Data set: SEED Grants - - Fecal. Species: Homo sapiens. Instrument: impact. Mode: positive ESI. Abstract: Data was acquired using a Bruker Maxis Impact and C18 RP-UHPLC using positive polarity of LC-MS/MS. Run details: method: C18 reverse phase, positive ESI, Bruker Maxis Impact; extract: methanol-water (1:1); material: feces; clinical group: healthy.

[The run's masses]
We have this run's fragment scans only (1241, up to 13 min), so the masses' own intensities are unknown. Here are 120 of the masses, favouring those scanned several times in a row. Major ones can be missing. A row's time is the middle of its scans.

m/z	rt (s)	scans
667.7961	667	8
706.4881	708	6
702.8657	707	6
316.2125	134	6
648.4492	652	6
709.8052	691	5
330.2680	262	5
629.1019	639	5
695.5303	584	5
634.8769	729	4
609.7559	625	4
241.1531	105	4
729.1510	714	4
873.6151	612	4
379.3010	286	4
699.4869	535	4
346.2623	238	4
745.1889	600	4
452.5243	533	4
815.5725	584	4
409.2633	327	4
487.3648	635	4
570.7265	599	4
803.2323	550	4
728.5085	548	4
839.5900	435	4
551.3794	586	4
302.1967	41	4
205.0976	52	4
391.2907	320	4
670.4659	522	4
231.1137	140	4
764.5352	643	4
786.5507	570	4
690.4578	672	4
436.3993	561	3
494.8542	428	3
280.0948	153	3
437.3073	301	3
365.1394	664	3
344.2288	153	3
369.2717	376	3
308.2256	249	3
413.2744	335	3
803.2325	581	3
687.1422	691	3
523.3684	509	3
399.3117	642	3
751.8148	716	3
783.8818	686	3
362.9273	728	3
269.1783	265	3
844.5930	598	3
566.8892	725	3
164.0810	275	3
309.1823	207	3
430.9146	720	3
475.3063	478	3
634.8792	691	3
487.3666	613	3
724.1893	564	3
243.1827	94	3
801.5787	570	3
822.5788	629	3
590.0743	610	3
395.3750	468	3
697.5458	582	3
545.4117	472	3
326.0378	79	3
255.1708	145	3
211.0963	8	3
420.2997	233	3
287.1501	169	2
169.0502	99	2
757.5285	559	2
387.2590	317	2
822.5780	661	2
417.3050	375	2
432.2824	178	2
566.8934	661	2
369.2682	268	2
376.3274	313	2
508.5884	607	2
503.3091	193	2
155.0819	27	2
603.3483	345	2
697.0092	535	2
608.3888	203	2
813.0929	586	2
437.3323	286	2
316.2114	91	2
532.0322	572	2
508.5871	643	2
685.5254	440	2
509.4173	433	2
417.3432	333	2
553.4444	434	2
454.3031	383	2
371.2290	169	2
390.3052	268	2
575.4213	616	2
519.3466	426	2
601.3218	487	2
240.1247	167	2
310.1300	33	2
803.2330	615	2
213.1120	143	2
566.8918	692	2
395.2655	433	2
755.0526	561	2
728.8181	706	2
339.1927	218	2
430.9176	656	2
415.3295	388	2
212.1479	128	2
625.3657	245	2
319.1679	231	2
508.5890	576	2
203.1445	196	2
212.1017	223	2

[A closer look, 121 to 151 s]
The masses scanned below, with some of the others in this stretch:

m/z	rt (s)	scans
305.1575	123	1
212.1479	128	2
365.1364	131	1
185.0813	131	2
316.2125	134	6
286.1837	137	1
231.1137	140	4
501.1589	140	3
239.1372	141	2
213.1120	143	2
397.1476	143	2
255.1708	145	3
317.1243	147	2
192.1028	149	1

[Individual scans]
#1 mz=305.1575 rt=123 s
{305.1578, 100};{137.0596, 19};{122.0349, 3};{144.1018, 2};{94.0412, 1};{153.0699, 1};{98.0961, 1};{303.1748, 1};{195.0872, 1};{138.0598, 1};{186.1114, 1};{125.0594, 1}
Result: [M+Na]+ of C12H26O7, probably Hexaethylene glycol, OCCOCCOCCOCCOCCOCCO. This ion alone may not settle the call. Confidence 0.77.
Peaks: 305.1578: C12H26NaO7+ (precursor) | 195.0872: C7H15O6+ | 137.0596: C8H9O2+ | 125.0594: C7H9O2+

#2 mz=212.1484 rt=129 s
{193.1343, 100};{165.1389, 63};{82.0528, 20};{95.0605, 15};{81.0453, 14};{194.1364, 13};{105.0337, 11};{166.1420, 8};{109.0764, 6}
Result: C11H19N2O2+; most likely C11H18N2O2 as [M+H]+. No structure assigned. Confidence 0.92. Class: Fatty Acyls. The selected precursor is its M+1 isotope peak.

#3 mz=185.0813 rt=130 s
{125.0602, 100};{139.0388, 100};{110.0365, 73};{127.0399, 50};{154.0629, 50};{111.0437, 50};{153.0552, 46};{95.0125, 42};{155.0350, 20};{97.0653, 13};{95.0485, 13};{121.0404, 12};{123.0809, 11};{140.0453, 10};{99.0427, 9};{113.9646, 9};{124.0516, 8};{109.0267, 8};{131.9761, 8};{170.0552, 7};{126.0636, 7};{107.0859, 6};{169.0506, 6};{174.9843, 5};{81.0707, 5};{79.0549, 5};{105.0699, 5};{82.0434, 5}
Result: Ion formula C9H13O4+; adduct and structure open. Confidence 1.00. Class: Phenols.
Peaks: 169.0506: C8H9O4+ | 155.0350: C7H7O4+ | 154.0629: C8H10O3+• | 153.0552: C8H9O3+ | 139.0388: C7H7O3+ | 127.0399: C6H7O3+ | 125.0602: C7H9O2+ | 123.0809: C8H11O+ | 111.0437: C6H7O2+ | 110.0365: C6H6O2+• | 107.0859: C8H11+ | 105.0699: C8H9+ | 97.0653: C6H9O+ | 95.0485: C6H7O+ | 95.0125: C5H3O2+ | 81.0707: C6H9+ | 79.0549: C6H7+

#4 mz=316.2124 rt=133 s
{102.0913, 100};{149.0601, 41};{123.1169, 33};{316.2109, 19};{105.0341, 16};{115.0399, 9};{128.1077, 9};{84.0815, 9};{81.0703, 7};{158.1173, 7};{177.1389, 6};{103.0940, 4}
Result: C16H30NO5+; most likely C16H29NO5 as [M+H]+. No structure assigned. Confidence 0.88. Class: Fatty Acyls.
Peaks: 316.2109: C16H30NO5+ (precursor) | 158.1173: C8H16NO2+ | 149.0601: C9H9O2+ | 128.1077: C7H14NO+ | 123.1169: C9H15+ | 115.0399: C5H7O3+ | 105.0341: C7H5O+ | 102.0913: C5H12NO+ | 84.0815: C5H10N+ | 81.0703: C6H9+
Chance of each structure for C16H29NO5 [M+H]+: COC(=O)CCC(=O)OCCN1C(C)(C)CC(O)CC1(C)C (0.21) | COC(=O)CCC(=O)OC1CC(C)(C)N(CCO)C(C)(C)C1 (in silico) (0.06) | something else (0.73)

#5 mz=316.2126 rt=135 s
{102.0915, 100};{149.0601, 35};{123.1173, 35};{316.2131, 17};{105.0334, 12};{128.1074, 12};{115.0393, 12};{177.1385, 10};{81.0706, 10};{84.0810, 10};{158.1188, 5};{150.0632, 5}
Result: C16H30NO5+; most likely C16H29NO5 as [M+H]+. No structure assigned. Confidence 0.89. Class: Fatty Acyls.
Peaks: 316.2131: C16H30NO5+ (precursor) | 158.1188: C8H16NO2+ | 149.0601: C9H9O2+ | 128.1074: C7H14NO+ | 123.1173: C9H15+ | 115.0393: C5H7O3+ | 105.0334: C7H5O+ | 102.0915: C5H12NO+ | 84.0810: C5H10N+ | 81.0706: C6H9+
Chance of each structure for C16H29NO5 [M+H]+: COC(=O)CCC(=O)OCCN1C(C)(C)CC(O)CC1(C)C (0.21) | COC(=O)CCC(=O)OC1CC(C)(C)N(CCO)C(C)(C)C1 (in silico) (0.06) | something else (0.73)

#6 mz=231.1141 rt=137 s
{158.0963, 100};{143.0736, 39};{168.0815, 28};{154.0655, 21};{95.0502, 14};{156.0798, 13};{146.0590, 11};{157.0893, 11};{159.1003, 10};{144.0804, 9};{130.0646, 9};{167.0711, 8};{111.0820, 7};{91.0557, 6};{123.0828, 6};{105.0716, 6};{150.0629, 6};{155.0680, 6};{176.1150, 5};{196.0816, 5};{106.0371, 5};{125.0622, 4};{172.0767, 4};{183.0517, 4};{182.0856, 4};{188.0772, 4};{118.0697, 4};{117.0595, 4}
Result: [M+H]+ of C13H14N2O2, probably Tetrahydroharman-3-carboxylic acid, CC1NC(C(=O)O)Cc2c1[nH]c1ccccc21. Confidence 0.84. Class: Harmala alkaloids.
Peaks: 172.0767: C11H10NO+ | 168.0815: C12H10N+ | 158.0963: C11H12N+ | 157.0893: C11H11N+• | 154.0655: C11H8N+ | 144.0804: C10H10N+ | 143.0736: C10H9N+• | 130.0646: C9H8N+ indolylmethyl (quinolinium) | 95.0502: C6H7O+
Chance of each structure for C13H14N2O2 [M+H]+: Tetrahydroharman-3-carboxylic acid, CC1NC(C(=O)O)Cc2c1[nH]c1ccccc21 (0.84) | something else (0.16)

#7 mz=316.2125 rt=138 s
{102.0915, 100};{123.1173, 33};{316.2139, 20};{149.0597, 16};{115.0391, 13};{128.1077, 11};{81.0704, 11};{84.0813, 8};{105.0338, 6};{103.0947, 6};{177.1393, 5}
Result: C16H30NO5+; most likely C16H29NO5 as [M+H]+. No structure assigned. Confidence 0.89. Class: Fatty Acyls.
Peaks: 316.2139: C16H30NO5+ (precursor) | 149.0597: C9H9O2+ | 128.1077: C7H14NO+ | 123.1173: C9H15+ | 115.0391: C5H7O3+ | 105.0338: C7H5O+ | 102.0915: C5H12NO+ | 84.0813: C5H10N+ | 81.0704: C6H9+
Chance of each structure for C16H29NO5 [M+H]+: COC(=O)CCC(=O)OCCN1C(C)(C)CC(O)CC1(C)C (0.11) | CC1(C)CC(OC(=O)CCCC(=O)O)CC(C)(C)N1CCO (in silico) (0.03) | COC(=O)CCC(=O)OC1CC(C)(C)N(CCO)C(C)(C)C1 (in silico) (0.03) | something else (0.83)

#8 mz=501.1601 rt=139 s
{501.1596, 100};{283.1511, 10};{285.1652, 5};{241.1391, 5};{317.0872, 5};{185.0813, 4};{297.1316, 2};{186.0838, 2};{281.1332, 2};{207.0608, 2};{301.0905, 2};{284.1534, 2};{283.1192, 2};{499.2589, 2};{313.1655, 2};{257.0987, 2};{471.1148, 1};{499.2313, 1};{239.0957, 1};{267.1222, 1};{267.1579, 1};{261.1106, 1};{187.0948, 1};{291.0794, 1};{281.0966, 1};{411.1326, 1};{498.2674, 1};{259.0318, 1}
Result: Tentatively Kelampayoside A, COc1cc(OC2OC(COC3OCC(O)(CO)C3O)C(O)C(O)C2O)cc(OC)c1OC or a related isomer (C20H30O13, [M+Na]+). A better scan would help confirm this. Confidence 0.63.
Peaks: 501.1596: C20H30NaO13+ (precursor) | 471.1148: C18H24NaO13+ | 313.1655: C16H25O6+ | 301.0905: C11H18NaO8+ | 297.1316: C13H22NaO6+ | 283.1511: C13H24NaO5+ | 283.1192: C14H19O6+ | 267.1579: C13H24NaO4+ | 261.1106: C13H18NaO4+ | 259.0318: C6H11O11+ | 257.0987: C10H18NaO6+ | 187.0948: C7H16NaO4+ | 185.0813: C9H13O4+

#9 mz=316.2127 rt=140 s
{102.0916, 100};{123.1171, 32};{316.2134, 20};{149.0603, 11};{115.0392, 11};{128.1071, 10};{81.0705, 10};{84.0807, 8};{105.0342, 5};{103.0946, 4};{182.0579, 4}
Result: C16H30NO5+; most likely C16H29NO5 as [M+H]+. No structure assigned. Confidence 0.89. Class: Fatty Acyls.
Peaks: 316.2134: C16H30NO5+ (precursor) | 149.0603: C9H9O2+ | 128.1071: C7H14NO+ | 123.1171: C9H15+ | 115.0392: C5H7O3+ | 105.0342: C7H5O+ | 102.0916: C5H12NO+ | 84.0807: C5H10N+ | 81.0705: C6H9+
Chance of each structure for C16H29NO5 [M+H]+: COC(=O)CCC(=O)OCCN1C(C)(C)CC(O)CC1(C)C (0.11) | CC1(C)CC(OC(=O)CCCC(=O)O)CC(C)(C)N1CCO (in silico) (0.03) | COC(=O)CCC(=O)OC1CC(C)(C)N(CCO)C(C)(C)C1 (in silico) (0.03) | something else (0.83)

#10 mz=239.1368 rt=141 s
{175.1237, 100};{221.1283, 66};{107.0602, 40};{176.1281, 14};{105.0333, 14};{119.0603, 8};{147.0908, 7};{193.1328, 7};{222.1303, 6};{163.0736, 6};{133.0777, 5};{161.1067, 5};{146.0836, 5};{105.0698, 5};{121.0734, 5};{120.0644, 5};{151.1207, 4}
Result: Unassigned.

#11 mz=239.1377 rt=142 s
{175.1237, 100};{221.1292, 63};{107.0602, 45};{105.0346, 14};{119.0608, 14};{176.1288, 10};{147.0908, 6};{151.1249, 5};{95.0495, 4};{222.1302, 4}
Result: By mass alone: 119.0608 C7H7N2+, 107.0602 C6H7N2+.

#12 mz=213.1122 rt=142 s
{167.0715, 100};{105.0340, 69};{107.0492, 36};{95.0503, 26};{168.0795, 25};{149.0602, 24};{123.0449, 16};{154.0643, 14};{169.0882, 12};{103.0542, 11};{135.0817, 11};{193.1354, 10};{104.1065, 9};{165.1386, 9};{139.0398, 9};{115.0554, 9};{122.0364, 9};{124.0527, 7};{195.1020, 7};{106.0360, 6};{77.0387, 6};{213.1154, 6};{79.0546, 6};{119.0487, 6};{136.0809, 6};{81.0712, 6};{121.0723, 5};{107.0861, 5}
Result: C11H17O4+; most likely C11H16O4 as [M+H]+. No structure assigned. Confidence 0.81.
Peaks: 195.1020: C11H15O3+ | 168.0795: C9H12O3+• | 167.0715: C9H11O3+ | 149.0602: C9H9O2+ | 139.0398: C7H7O3+ | 135.0817: C9H11O+ | 123.0449: C7H7O2+ | 119.0487: C8H7O+ | 115.0554: C9H7+ | 107.0861: C8H11+ | 107.0492: C7H7O+ | 105.0340: C7H5O+ | 103.0542: C8H7+ | 95.0503: C6H7O+ | 79.0546: C6H7+ | 77.0387: C6H5+
Chance of each structure for C11H16O4 [M+H]+: 4-(3-hydroxypropyl)-2,6-dimethoxyphenol, COc1cc(CCCO)cc(OC)c1O (0.10) | 2-[2-hydroxyethoxy(phenyl)methoxy]ethanol, OCCOC(OCCO)c1ccccc1 (0.04) | something else (0.86)

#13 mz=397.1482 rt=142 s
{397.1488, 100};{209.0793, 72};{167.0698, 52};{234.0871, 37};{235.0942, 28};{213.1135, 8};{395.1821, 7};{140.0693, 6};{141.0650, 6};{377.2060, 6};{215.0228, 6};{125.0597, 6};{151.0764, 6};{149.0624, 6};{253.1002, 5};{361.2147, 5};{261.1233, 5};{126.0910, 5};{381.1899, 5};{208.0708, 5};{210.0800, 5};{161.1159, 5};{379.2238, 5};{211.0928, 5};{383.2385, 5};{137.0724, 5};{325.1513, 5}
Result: C17H26NaO9+; most likely C17H26O9 as [M+Na]+. No structure assigned. A better scan would help confirm this. Confidence 0.92.
Peaks: 397.1488: C17H26NaO9+ (precursor) | 325.1513: C13H25O9+ | 235.0942: C11H16NaO4+ | 234.0871: C11H15NaO4+• | 213.1135: C11H17O4+ | 209.0793: C9H14NaO4+ | 167.0698: C9H11O3+ | 151.0764: C9H11O2+ | 125.0597: C7H9O2+
Chance of each structure for C17H26O9 [M+Na]+: Dihydrosyringin, COc1cc(CCCO)cc(OC)c1OC1OC(CO)C(O)C(O)C1O (0.17) | something else (0.83)

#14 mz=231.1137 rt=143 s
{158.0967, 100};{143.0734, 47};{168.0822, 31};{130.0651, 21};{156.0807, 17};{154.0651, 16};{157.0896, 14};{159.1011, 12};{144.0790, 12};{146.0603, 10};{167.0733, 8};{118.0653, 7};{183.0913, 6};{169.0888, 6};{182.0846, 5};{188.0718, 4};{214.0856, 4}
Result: Neutral formula C13H14N2O2 ([M+H]+); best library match Tetrahydroharman-3-carboxylic acid, SMILES CC1NC(C(=O)O)Cc2c1[nH]c1ccccc21. Compound class: Alkaloids and derivatives > Harmala alkaloids.
Peaks: 214.0856: C13H12NO2+ | 188.0718: C11H10NO2+ | 168.0822: C12H10N+ | 158.0967: C11H12N+ | 157.0896: C11H11N+• | 156.0807: C11H10N+ | 154.0651: C11H8N+ | 146.0603: C9H8NO+ | 143.0734: C10H9N+• | 130.0651: C9H8N+ indolylmethyl (quinolinium) | 118.0653: C8H8N+

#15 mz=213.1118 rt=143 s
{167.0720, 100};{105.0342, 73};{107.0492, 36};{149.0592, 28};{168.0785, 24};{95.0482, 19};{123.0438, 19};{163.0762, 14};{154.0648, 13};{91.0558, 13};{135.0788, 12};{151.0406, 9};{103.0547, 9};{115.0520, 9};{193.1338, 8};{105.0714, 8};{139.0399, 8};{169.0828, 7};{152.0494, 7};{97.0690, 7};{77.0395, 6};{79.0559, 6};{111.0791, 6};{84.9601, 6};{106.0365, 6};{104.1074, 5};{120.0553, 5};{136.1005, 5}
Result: Best ion formula, uncertain: C11H17O4+. This spectrum alone may not be enough to confirm it. Confidence 0.77.
Peaks: 168.0785: C9H12O3+• | 163.0762: C10H11O2+ | 149.0592: C9H9O2+ | 139.0399: C7H7O3+ | 123.0438: C7H7O2+ | 107.0492: C7H7O+ | 105.0342: C7H5O+ | 103.0547: C8H7+ | 77.0395: C6H5+
Chance of each structure for C11H16O4 [M+H]+: 4-(3-hydroxypropyl)-2,6-dimethoxyphenol, COc1cc(CCCO)cc(OC)c1O (0.08) | 2-[2-hydroxyethoxy(phenyl)methoxy]ethanol, OCCOC(OCCO)c1ccccc1 (0.03) | something else (0.89)

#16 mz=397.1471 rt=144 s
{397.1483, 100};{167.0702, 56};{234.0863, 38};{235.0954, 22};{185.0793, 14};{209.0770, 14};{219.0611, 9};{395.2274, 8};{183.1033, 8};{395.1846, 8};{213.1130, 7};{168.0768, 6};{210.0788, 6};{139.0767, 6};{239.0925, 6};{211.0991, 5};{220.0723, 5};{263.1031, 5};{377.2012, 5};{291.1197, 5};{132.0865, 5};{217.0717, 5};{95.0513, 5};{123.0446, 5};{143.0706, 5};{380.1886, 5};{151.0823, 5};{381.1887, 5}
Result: C17H26NaO9+; most likely C17H26O9 as [M+Na]+. No structure assigned. A better scan would help confirm this. Confidence 0.92.
Peaks: 397.1483: C17H26NaO9+ (precursor) | 291.1197: C14H20NaO5+ | 239.0925: C12H15O5+ | 235.0954: C11H16NaO4+ | 234.0863: C11H15NaO4+• | 217.0717: C9H13O6+ | 213.1130: C11H17O4+ | 185.0793: C7H14NaO4+ | 183.1033: C10H15O3+ | 167.0702: C9H11O3+ | 143.0706: C7H11O3+ | 139.0767: C8H11O2+ | 123.0446: C7H7O2+
Chance of each structure for C17H26O9 [M+Na]+: Dihydrosyringin, COc1cc(CCCO)cc(OC)c1OC1OC(CO)C(O)C(O)C1O (0.17) | something else (0.83)

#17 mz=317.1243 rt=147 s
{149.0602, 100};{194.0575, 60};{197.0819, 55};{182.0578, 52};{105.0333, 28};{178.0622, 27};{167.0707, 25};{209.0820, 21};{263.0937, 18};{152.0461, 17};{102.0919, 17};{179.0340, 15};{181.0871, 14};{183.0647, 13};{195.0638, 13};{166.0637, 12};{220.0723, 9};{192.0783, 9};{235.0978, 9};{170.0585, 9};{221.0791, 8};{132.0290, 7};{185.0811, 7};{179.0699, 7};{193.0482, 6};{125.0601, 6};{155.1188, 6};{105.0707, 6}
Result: C14H21O8+; most likely C14H20O8 as [M+H]+. No structure assigned. A better scan would help confirm this. Confidence 0.84.
Peaks: 263.0937: C14H15O5+ | 235.0978: C13H15O4+ | 209.0820: C11H13O4+ | 197.0819: C10H13O4+ | 194.0575: C10H10O4+• | 185.0811: C9H13O4+ | 183.0647: C9H11O4+ | 182.0578: C9H10O4+• | 181.0871: C10H13O3+ | 179.0699: C10H11O3+ | 178.0622: C10H10O3+• | 167.0707: C9H11O3+ | 166.0637: C9H10O3+• | 149.0602: C9H9O2+ | 125.0601: C7H9O2+ | 105.0707: C8H9+ | 105.0333: C7H5O+

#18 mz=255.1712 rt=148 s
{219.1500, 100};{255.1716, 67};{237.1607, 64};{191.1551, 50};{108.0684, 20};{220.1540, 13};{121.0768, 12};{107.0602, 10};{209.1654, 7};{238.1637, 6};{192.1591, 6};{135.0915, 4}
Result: Ion formula C13H23N2O3+; adduct and structure open. Confidence 0.98.
Peaks: 255.1716: C13H23N2O3+ (precursor) | 237.1607: C13H21N2O2+ | 219.1500: C13H19N2O+ | 209.1654: C12H21N2O+ | 191.1551: C12H19N2+ | 135.0915: C8H11N2+ | 121.0768: C7H9N2+ | 108.0684: C6H8N2+• | 107.0602: C6H7N2+
Chance of each structure for C13H22N2O3 [M+H]+: O=C(O)CCCCCCCCC(O)c1cnc[nH]1 (in silico) (0.11) | something else (0.89)

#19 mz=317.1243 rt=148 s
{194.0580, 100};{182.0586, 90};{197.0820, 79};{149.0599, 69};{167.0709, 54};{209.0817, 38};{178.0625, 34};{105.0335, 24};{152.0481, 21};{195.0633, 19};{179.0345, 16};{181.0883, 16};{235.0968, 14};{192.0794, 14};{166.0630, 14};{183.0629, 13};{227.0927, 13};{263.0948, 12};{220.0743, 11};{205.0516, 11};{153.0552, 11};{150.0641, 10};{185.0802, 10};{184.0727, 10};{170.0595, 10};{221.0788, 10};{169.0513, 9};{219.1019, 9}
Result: C14H21O8+; most likely C14H20O8 as [M+H]+. No structure assigned. A better scan would help confirm this. Confidence 0.82.
Peaks: 235.0968: C13H15O4+ | 227.0927: C11H15O5+ | 220.0743: C12H12O4+• | 219.1019: C13H15O3+ | 209.0817: C11H13O4+ | 197.0820: C10H13O4+ | 194.0580: C10H10O4+• | 192.0794: C11H12O3+• | 185.0802: C9H13O4+ | 182.0586: C9H10O4+• | 178.0625: C10H10O3+• | 167.0709: C9H11O3+ | 166.0630: C9H10O3+• | 153.0552: C8H9O3+ | 152.0481: C8H8O3+• | 149.0599: C9H9O2+ | 105.0335: C7H5O+

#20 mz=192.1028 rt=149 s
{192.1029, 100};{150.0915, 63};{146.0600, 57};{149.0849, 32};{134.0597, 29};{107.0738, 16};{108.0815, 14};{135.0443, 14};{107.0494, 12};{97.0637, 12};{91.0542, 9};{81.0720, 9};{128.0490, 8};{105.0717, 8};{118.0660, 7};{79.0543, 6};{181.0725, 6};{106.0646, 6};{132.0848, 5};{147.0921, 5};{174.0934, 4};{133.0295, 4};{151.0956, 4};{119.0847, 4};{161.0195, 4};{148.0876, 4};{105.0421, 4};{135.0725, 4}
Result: Ion formula C11H14NO2+; adduct and structure open. Confidence 1.00.
Peaks: 192.1029: C11H14NO2+ (precursor) | 150.0915: C9H12NO+ | 149.0849: C9H11NO+• | 146.0600: C9H8NO+ | 135.0443: C8H7O2+ | 134.0597: C8H8NO+ | 133.0295: C8H5O2+ | 128.0490: C9H6N+ | 118.0660: C8H8N+ | 108.0815: C7H10N+ | 107.0738: C7H9N+• | 107.0494: C7H7O+ | 106.0646: C7H8N+ | 91.0542: C7H7+ | 79.0543: C6H7+

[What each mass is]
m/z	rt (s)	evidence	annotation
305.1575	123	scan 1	likely Hexaethylene glycol, C12H26O7 [M+Na]+, usually a lab contaminant
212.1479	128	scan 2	perhaps an isotope peak of C11H19N2O2+
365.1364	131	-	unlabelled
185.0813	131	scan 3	C9H13O4+
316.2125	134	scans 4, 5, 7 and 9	probably C16H29NO5 [M+H]+
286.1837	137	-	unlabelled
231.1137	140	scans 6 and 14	likely Tetrahydroharman-3-carboxylic acid, C13H14N2O2 [M+H]+
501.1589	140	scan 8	tentatively Kelampayoside A or an isomer, C20H30O13 [M+Na]+
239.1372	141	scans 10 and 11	unlabelled
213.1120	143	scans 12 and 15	probably C11H16O4 [M+H]+
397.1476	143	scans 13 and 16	probably C17H26O9 [M+Na]+
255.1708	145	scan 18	C13H23N2O3+
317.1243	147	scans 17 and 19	probably C14H20O8 [M+H]+
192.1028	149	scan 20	C11H14NO2+